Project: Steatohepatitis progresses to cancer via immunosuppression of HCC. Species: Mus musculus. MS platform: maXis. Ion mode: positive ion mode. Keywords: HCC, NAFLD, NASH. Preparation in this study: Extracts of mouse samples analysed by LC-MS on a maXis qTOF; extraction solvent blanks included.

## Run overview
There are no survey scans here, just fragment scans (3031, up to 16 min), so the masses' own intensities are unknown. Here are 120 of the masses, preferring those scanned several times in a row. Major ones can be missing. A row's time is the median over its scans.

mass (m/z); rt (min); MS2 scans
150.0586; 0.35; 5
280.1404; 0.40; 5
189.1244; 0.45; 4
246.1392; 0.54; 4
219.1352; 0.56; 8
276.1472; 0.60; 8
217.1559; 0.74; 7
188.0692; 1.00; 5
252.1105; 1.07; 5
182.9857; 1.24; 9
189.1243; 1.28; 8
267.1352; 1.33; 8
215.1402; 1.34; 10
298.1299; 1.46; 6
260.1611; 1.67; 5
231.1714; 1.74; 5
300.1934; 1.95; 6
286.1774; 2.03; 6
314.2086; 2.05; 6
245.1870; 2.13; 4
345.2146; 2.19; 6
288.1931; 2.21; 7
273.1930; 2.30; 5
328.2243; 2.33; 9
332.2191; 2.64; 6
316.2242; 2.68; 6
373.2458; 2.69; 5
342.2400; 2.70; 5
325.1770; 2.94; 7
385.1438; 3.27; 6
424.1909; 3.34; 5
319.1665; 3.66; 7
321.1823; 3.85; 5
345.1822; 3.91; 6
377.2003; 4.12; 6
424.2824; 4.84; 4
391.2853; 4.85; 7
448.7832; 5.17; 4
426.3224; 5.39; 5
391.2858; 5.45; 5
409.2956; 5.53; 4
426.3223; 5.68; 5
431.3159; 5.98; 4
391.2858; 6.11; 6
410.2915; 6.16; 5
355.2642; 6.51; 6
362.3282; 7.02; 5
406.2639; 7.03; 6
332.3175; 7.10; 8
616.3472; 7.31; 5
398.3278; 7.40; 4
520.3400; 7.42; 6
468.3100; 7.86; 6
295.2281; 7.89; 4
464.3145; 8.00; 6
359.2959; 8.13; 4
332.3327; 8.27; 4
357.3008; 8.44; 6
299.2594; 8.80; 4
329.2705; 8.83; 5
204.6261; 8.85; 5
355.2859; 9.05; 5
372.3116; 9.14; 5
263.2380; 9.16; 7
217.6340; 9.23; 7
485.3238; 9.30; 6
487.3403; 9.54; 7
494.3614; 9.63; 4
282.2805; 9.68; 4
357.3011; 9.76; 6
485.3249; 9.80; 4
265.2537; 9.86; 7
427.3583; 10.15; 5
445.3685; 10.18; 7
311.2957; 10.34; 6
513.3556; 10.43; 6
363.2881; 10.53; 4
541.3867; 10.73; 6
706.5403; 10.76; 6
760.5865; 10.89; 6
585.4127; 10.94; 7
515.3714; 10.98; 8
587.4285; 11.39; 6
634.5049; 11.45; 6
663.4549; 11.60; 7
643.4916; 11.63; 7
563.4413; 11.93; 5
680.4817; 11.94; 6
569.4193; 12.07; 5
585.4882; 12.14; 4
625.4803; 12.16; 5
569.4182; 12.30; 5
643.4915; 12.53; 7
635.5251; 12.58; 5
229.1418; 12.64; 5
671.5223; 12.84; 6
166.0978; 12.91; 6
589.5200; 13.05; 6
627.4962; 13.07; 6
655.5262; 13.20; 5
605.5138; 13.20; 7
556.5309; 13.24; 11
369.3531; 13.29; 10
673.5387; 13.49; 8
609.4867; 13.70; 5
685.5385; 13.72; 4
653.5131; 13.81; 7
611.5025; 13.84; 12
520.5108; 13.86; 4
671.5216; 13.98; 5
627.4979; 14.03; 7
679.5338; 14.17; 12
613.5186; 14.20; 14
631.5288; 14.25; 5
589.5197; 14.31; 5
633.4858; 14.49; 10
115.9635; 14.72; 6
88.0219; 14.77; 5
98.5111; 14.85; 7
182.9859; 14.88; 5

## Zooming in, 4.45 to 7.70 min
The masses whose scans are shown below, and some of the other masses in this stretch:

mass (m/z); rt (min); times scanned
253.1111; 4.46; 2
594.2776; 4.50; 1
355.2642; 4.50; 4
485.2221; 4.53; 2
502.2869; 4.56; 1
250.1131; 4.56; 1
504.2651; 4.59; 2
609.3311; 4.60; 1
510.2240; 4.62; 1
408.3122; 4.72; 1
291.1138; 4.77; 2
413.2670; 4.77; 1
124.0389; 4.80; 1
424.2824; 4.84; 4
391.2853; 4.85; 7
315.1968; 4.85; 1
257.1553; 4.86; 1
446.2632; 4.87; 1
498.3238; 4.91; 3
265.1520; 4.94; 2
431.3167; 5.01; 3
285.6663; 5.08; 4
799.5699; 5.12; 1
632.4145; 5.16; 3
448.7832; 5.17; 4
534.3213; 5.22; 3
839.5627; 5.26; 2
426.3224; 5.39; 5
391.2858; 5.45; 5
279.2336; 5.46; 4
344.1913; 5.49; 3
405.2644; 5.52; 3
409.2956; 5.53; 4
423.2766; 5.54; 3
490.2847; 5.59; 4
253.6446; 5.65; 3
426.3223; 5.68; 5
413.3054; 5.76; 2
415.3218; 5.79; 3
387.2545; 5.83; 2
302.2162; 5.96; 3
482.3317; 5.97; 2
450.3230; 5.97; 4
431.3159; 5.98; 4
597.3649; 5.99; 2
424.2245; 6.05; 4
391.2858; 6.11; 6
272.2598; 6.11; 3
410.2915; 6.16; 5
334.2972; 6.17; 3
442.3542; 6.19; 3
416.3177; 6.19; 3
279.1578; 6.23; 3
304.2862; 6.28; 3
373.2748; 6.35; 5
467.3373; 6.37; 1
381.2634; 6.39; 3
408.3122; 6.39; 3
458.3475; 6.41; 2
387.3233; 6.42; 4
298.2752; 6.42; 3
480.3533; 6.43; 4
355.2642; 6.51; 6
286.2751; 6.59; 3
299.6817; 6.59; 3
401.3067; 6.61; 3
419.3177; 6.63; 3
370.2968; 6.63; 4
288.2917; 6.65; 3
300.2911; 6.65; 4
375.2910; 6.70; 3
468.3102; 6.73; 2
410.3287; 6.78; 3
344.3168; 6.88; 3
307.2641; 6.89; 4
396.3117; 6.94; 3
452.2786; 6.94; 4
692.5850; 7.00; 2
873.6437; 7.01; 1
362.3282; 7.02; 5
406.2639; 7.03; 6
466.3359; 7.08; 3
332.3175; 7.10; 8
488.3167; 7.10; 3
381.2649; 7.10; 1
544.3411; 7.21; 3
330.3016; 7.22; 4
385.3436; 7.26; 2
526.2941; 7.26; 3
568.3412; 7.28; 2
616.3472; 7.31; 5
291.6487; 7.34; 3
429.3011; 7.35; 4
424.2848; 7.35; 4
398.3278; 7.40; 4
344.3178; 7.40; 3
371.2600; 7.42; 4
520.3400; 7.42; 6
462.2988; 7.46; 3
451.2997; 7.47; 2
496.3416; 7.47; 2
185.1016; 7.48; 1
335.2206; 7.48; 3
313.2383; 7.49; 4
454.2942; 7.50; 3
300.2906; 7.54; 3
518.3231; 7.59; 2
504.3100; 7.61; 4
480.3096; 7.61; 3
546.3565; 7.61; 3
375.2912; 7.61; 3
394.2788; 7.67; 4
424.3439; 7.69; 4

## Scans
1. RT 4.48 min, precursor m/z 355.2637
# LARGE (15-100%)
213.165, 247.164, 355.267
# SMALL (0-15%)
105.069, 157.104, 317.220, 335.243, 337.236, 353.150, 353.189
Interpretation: Unassigned.

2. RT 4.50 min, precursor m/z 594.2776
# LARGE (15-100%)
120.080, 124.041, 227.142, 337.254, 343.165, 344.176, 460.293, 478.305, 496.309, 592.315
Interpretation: Fragments with one fitting formula: 120.080 C8H10N+. Commonly read as 120.080 (phenylalanine immonium), though other structures fit.

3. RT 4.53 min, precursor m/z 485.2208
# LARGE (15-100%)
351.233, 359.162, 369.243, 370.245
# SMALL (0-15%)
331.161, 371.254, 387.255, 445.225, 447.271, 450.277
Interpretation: Ion formula C24H37O8S+; adduct and structure open. This scan alone may not settle the call.

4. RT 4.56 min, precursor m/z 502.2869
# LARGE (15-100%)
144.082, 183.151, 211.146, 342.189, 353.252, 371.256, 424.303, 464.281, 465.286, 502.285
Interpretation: Best ion formula, uncertain: C26H40N5O3S+. This scan alone may not settle the call. (p = 0.69)

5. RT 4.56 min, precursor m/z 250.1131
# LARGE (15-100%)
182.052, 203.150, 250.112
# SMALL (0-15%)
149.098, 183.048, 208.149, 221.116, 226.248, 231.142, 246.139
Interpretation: Best ion formula, uncertain: C11H16N5S+. This scan alone may not settle the call. Much of the strong signal is not assigned to this ion.

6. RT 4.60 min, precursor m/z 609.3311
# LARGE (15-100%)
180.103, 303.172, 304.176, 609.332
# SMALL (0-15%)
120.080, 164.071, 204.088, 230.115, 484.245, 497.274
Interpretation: C33H45N4O7+; most likely C33H44N4O7 as [M+H]+. No structure assigned. (p = 0.82) Likely class: Tetrapyrroles and derivatives.

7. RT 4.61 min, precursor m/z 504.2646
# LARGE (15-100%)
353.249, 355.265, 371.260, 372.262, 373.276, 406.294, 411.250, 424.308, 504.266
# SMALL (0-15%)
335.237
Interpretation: Precursor loses SO3 to 424.308. Best ion formula, uncertain: C24H42NO8S+. This scan alone may not settle the call. (p = 0.81)

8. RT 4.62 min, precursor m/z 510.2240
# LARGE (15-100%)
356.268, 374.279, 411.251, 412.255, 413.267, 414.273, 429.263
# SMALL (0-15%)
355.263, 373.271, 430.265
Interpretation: Best ion formula, uncertain: C24H38NaO8S+. The selected precursor is its M+1 isotope peak. (p = 0.82)

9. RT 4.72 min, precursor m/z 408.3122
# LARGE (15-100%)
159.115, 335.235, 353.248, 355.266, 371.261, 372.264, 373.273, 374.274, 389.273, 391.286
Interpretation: Precursor loses NH3 to 391.286, H2O + NH3 to 373.273. Ion formula C24H42NO4+; adduct and structure open. Much of the strong signal is not assigned to this ion.

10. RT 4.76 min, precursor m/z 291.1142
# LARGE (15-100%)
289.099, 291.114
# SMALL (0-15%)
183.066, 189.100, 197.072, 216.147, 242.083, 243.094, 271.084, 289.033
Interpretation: Best ion formula, uncertain: C18H15N2O2+. This scan alone may not settle the call.

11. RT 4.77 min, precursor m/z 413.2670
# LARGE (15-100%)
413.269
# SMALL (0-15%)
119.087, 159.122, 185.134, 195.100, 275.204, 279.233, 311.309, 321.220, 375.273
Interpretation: Best ion formula, uncertain: C24H38NaO4+.

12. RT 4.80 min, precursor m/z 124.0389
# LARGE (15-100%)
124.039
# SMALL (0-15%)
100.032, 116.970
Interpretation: Best ion formula, uncertain: C6H6NO2+. This scan alone may not settle the call.

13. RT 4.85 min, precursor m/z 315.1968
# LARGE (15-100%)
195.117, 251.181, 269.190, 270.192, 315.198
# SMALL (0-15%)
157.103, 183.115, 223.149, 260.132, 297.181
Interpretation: Precursor loses CH2O2 to 269.190. Ion formula C20H27O3+; adduct and structure open. This scan alone may not settle the call. (p = 0.97)

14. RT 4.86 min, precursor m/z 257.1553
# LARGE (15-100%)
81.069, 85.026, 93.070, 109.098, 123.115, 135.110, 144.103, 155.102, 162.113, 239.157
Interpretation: Best ion formula, uncertain: C17H21O2+. This scan alone may not settle the call. Much of the strong signal is not assigned to this ion.

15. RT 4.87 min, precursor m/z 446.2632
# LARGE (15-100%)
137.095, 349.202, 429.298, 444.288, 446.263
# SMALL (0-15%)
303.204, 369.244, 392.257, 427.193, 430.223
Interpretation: Ion formula C22H37N3NaO5+; adduct and structure open. This ion alone may not settle the call.

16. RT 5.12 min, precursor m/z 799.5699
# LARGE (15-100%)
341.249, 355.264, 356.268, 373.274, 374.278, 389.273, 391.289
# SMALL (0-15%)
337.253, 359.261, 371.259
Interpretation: Best ion formula, uncertain: C48H79O9+. This ion alone may not settle the call. (p = 0.76)

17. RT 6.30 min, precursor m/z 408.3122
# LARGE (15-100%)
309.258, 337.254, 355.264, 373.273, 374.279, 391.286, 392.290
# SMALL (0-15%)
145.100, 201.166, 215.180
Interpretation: [M+NH4]+ of C24H38O4. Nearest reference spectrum 12-Ketolithocholic acid, CC(CCC(=O)O)C1CCC2C3CCC4CC(O)CCC4(C)C3CC(=O)C12C; the fit is partial, so an isomer is as likely. Belongs to Lipids and lipid-like molecules > Steroids and steroid derivatives.

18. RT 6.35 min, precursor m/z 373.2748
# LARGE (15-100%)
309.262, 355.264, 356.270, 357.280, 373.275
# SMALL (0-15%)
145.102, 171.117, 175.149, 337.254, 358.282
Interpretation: Appears at about the same time as scan 17, and the two masses fit one molecule, C24H38O4, as [M+NH4]+ there and [M+H-H2O]+ here. So this ion is probably C24H37O3+.

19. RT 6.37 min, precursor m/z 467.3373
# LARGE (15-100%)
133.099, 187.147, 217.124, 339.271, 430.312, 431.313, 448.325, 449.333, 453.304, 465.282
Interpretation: Best ion formula, uncertain: C27H47O6+.

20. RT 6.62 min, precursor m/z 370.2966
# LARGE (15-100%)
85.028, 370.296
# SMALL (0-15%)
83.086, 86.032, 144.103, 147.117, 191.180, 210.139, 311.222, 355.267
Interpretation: acylcarnitine; CAR 14:1; C21H39NO4; [M+H]+.

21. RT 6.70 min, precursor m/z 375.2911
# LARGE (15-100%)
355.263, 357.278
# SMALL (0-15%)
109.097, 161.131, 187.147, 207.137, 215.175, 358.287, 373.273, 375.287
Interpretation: Ion formula C24H39O3+; adduct and structure open. (p = 1.00)

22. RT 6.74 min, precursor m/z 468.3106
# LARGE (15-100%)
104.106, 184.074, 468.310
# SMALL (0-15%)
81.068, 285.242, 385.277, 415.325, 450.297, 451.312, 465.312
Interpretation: LPC 14:0, C22H46NO7P, [M+H]+; lysophosphatidylcholine by its class-specific fragments. The spectrum gives chain length, not branching or attachment site.

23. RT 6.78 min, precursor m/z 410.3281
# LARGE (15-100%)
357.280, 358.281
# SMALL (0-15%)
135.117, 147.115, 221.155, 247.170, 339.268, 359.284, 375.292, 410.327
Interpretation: Precursor loses H2O + NH3 to 375.292. Likely ChenoDeoxyCholic acid, CC(CCC(=O)O)C1CCC2C3C(O)CC4CC(O)CCC4(C)C3CCC12C or a close isomer (C24H40O4, [M+NH4]+). (p = 0.84) Likely class: Steroids and steroid derivatives.

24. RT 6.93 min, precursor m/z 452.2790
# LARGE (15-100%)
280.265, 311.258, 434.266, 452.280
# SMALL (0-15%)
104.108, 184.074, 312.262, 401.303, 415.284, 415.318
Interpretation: Ion formula C21H43NO7P+; adduct and structure open. (p = 0.98)

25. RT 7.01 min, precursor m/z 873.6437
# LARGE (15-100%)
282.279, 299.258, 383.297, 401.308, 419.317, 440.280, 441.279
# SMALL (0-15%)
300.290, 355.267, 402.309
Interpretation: Ion formula C52H89O10+; adduct and structure open. This scan alone may not settle the call.

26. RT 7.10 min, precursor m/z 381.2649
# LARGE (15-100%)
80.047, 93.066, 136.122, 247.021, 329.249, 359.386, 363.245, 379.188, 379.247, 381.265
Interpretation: Unknown.

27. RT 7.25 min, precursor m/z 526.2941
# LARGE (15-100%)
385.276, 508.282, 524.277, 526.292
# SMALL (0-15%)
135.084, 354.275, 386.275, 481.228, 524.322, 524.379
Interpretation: [M+H]+ of LPE 22:6, C27H44NO7P (rule-based lipid annotation). The chain is known only by its carbons and double bonds.

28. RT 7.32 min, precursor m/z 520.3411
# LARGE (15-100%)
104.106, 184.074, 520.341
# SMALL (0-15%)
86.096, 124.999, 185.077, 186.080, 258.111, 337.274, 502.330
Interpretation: LPC 18:2, C26H50NO7P, [M+H]+; lysophosphatidylcholine by its class-specific fragments. Double-bond position and branching are not determined.

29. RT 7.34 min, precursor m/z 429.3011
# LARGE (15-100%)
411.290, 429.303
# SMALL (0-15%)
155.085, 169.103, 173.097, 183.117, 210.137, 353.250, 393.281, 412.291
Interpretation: Ion formula C27H41O4+; adduct and structure open. (p = 0.98)

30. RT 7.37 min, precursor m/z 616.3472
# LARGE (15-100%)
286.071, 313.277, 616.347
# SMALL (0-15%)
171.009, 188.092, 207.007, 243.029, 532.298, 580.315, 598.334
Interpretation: C27H55NO12P+; most likely C27H54NO12P as [M+H]+. No structure assigned. (p = 0.92). Likely class: Glycerophospholipids.
Possible structures for C27H54NO12P [M+H]+ (probability):
- CCCCCCCCCCCCCCCC(=O)OCC(O)COP(=O)(O)OCCNCC1(O)OCC(O)C(O)C1O 6%
- CCCCCCCCCCCCCCCC(=O)OCC(O)COC1OC(COP(=O)(O)OCCN)C(O)C(O)C1O (in silico) 6%
- other 88%

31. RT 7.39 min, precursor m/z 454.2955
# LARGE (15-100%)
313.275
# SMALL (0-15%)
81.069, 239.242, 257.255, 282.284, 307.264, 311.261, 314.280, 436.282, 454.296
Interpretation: LPE 16:0, C21H44NO7P, [M+H]+; lysophosphatidylethanolamine by its class-specific fragments.

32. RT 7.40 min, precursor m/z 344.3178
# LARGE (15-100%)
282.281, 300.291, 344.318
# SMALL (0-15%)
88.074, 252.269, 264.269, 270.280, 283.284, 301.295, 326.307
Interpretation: C20H42NO3+; most likely C20H41NO3 as [M+H]+. No structure assigned. (p = 0.74).
Possible structures for C20H41NO3 [M+H]+ (probability):
- 4-(hydroxymethyl)-2-methyl-6-tetradecyl-1,3-oxazinan-5-ol, CCCCCCCCCCCCCCC1OC(C)NC(CO)C1O 10%
- other 90%

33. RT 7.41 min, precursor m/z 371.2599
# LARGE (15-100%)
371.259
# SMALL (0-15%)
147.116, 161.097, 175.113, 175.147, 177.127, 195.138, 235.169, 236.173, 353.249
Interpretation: Ion formula C24H35O3+; adduct and structure open. (p = 0.99)

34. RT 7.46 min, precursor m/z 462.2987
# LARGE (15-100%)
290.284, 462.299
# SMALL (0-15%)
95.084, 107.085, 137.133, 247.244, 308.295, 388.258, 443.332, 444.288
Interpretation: Ion formula C23H45NO6P+; adduct and structure open. (p = 0.92) Likely class: Glycerophospholipids.

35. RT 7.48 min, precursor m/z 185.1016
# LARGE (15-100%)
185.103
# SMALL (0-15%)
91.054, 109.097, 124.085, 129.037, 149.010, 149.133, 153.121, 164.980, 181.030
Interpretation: No confident match or formula.

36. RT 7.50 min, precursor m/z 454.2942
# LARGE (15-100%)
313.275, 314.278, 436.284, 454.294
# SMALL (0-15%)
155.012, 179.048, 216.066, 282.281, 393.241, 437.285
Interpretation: LPE 16:0, C21H44NO7P, [M+H]+; lysophosphatidylethanolamine by its class-specific fragments.

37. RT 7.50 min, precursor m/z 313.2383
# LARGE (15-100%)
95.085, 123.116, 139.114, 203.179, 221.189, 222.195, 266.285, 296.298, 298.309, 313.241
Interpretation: Ion formula C18H33O4+; adduct and structure open. (p = 0.92)

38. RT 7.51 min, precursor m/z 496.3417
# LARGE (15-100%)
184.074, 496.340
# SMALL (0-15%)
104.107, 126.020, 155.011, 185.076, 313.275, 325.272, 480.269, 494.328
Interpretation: Level 3: LPC 16:0 | C24H50NO7P | [M+H]+. Branching and the place of the chain on the backbone are not determined.

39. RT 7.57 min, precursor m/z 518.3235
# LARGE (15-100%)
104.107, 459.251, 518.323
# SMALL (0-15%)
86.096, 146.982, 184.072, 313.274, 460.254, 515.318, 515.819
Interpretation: [M+Na]+ of C24H50NO7P. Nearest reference: LPC 16:0; the fit is partial. Branching and the place of the chain on the backbone are not determined. Compound class: lysophosphatidylcholine.

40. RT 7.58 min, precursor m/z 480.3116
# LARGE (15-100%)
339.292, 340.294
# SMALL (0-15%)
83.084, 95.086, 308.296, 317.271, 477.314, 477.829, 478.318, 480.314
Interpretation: LPE 18:1, C23H46NO7P, [M+H]+; lysophosphatidylethanolamine by its class-specific fragments. The chain is known only by its carbons and double bonds.

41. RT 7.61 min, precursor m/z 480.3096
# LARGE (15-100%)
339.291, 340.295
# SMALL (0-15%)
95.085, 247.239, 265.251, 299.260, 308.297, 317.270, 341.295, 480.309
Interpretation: Lipid: LPE 18:1 (C23H46NO7P, [M+H]+). The chain is known only by its carbons and double bonds.

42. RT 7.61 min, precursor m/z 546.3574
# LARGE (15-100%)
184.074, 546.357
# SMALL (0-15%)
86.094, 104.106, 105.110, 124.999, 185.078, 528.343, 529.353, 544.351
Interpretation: Fragments are those of a lysophosphatidylcholine. Mass fits LPC 20:3, C28H52NO7P, as [M+H]+.

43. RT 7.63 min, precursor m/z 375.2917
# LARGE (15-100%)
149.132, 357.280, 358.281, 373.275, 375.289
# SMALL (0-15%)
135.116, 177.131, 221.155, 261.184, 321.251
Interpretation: Ion formula C24H39O3+; adduct and structure open. (p = 0.98) Likely class: Steroids and steroid derivatives.

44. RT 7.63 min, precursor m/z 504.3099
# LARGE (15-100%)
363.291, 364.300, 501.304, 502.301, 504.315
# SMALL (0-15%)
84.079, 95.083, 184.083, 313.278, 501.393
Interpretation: Fragments are those of a lysophosphatidylethanolamine. Mass fits LPE 20:3, C25H46NO7P, as [M+H]+. The chain is known only by its carbons and double bonds.

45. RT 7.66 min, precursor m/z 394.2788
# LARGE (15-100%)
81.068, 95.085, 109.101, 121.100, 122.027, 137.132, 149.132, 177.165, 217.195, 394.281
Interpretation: C23H40NO2S+; most likely C23H39NO2S as [M+H]+. No structure assigned. (p = 0.96).
Possible structures for C23H39NO2S [M+H]+ (probability):
- S-geranylgeranyl-cysteine, CC(C)=CCCC(C)=CCCC(C)=CCCC(C)=CCSCC(N)C(=O)O 46%
- CC(C)=CCCC(C)=CCCC(C)=CCCC(C)=CCNC(CS)C(=O)O 5%
- CC(C)=CCCC(C)=CCC(C=C(C)CCC=C(C)C)SCC(N)C(=O)O 5%
- CC(C)=CCCC(C)=CCCC(C)=CCCC(C)=CCOC(=O)C(N)CS 3%
- other 41%

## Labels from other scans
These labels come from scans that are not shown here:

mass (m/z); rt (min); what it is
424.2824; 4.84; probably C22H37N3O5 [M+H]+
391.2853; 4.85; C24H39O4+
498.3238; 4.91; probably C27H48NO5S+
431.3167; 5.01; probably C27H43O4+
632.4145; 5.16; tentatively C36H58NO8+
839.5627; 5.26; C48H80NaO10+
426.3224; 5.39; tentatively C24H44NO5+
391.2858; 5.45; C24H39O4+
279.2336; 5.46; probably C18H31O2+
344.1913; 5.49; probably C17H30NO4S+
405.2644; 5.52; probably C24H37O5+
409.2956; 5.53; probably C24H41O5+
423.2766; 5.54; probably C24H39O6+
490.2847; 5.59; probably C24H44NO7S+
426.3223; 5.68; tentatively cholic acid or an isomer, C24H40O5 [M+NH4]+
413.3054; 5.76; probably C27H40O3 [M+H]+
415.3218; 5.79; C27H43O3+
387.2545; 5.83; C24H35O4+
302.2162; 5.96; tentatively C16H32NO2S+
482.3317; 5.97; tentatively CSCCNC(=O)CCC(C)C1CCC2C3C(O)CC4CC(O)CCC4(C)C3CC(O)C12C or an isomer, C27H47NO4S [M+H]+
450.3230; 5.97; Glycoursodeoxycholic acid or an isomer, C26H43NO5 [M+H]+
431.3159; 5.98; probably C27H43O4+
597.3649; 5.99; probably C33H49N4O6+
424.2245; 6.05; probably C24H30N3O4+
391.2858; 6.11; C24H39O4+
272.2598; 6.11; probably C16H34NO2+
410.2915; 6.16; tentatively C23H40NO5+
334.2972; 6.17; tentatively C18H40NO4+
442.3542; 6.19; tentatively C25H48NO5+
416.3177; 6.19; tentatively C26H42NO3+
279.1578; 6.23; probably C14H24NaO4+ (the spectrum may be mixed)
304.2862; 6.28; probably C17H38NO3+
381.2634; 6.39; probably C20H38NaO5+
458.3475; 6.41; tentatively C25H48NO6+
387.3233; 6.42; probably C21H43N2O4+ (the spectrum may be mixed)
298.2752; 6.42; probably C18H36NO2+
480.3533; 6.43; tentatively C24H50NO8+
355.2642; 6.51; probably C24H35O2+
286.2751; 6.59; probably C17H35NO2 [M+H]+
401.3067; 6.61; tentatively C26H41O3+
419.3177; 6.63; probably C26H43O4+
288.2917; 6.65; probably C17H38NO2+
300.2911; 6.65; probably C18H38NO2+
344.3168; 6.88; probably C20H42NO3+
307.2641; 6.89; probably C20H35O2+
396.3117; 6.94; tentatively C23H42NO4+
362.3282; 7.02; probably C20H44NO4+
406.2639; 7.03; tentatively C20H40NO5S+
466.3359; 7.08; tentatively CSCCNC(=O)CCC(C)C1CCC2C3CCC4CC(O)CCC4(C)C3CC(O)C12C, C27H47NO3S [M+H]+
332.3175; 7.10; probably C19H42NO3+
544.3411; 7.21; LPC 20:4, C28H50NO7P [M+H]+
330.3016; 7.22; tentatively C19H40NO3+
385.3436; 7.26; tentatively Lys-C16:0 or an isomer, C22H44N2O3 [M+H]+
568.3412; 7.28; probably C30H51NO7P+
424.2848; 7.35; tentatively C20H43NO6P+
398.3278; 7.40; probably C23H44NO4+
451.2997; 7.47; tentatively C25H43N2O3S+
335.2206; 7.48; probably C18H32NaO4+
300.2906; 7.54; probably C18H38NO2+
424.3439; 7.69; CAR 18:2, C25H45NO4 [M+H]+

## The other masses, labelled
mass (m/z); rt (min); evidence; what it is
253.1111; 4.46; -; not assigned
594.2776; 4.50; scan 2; not assigned
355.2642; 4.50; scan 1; not assigned
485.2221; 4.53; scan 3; probably C24H37O8S+
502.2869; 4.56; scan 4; tentatively C26H40N5O3S+
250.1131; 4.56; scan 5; tentatively C11H16N5S+ (the spectrum may be mixed)
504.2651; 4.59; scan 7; tentatively C24H42NO8S+
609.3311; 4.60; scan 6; probably C33H44N4O7 [M+H]+
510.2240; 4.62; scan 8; perhaps an isotope peak of C24H38NaO8S+
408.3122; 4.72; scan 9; probably C24H42NO4+ (the spectrum may be mixed)
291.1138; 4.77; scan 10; tentatively C18H15N2O2+
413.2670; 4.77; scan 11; tentatively C24H38NaO4+
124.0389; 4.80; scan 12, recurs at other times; tentatively C6H6NO2+ (perhaps background, or a peak's tail)
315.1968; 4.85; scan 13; probably C20H27O3+
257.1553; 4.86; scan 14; tentatively C17H21O2+ (the spectrum may be mixed)
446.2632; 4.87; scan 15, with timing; probably [M+Na]+ of the molecule that gives 424.2824 (C22H37N3O5)
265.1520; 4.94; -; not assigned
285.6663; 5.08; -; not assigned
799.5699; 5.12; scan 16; tentatively C48H79O9+
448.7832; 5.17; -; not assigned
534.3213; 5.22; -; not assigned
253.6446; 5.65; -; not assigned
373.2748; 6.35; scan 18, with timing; probably [M+H-H2O]+ of the molecule that gives 408.3122 (tentatively 12-Ketolithocholic acid or an isomer)
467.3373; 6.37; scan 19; tentatively C27H47O6+
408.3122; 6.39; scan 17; tentatively 12-Ketolithocholic acid or an isomer, C24H38O4 [M+NH4]+
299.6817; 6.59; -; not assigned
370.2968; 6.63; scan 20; CAR 14:1, C21H39NO4 [M+H]+
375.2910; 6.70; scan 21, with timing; probably [M+H-H2O]+ of the molecule that gives 410.3287 (likely ChenoDeoxyCholic acid or an isomer)
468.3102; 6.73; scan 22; LPC 14:0, C22H46NO7P [M+H]+
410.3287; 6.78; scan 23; likely ChenoDeoxyCholic acid or an isomer, C24H40O4 [M+NH4]+
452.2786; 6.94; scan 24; C21H43NO7P+
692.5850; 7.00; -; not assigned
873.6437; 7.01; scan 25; probably C52H89O10+
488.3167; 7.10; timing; probably [M+Na]+ of the molecule that gives 466.3359 (C27H47NO3S)
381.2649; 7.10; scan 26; not assigned
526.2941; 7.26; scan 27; LPE 22:6, C27H44NO7P [M+H]+
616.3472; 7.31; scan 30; probably C27H54NO12P [M+H]+
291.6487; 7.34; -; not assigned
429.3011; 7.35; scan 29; C27H41O4+
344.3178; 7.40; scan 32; probably C20H41NO3 [M+H]+
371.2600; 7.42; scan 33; C24H35O3+
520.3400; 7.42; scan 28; LPC 18:2, C26H50NO7P [M+H]+
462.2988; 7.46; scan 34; C23H45NO6P+
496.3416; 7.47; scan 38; LPC 16:0, C24H50NO7P [M+H]+
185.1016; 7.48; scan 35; not assigned
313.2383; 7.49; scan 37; C18H33O4+
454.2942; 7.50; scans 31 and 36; LPE 16:0, C21H44NO7P [M+H]+
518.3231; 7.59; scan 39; tentatively LPC 16:0 or an isomer, C24H50NO7P [M+Na]+
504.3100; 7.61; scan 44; LPE 20:3, C25H46NO7P [M+H]+
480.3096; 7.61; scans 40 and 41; LPE 18:1, C23H46NO7P [M+H]+
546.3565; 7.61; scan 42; LPC 20:3, C28H52NO7P [M+H]+
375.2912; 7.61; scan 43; C24H39O3+
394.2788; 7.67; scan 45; probably C23H39NO2S [M+H]+

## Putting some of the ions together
- At 4.84 min, 2 masses probably come from one molecule, C22H37N3O5: 424.2824 [M+H]+ and 446.2632 [M+Na]+.
- At 6.39 min, 2 masses probably come from one molecule, tentatively 12-Ketolithocholic acid or an isomer (C24H38O4): 408.3122 [M+NH4]+ and 373.2748 [M+H-H2O]+.
- At 6.78 min, 2 masses probably come from one molecule, likely ChenoDeoxyCholic acid or an isomer (C24H40O4): 410.3287 [M+NH4]+ and 375.2910 [M+H-H2O]+.
- At 7.08 min, 2 masses probably come from one molecule, tentatively CSCCNC(=O)CCC(C)C1CCC2C3CCC4CC(O)CCC4(C)C3CC(O)C12C (C27H47NO3S): 466.3359 [M+H]+ and 488.3167 [M+Na]+.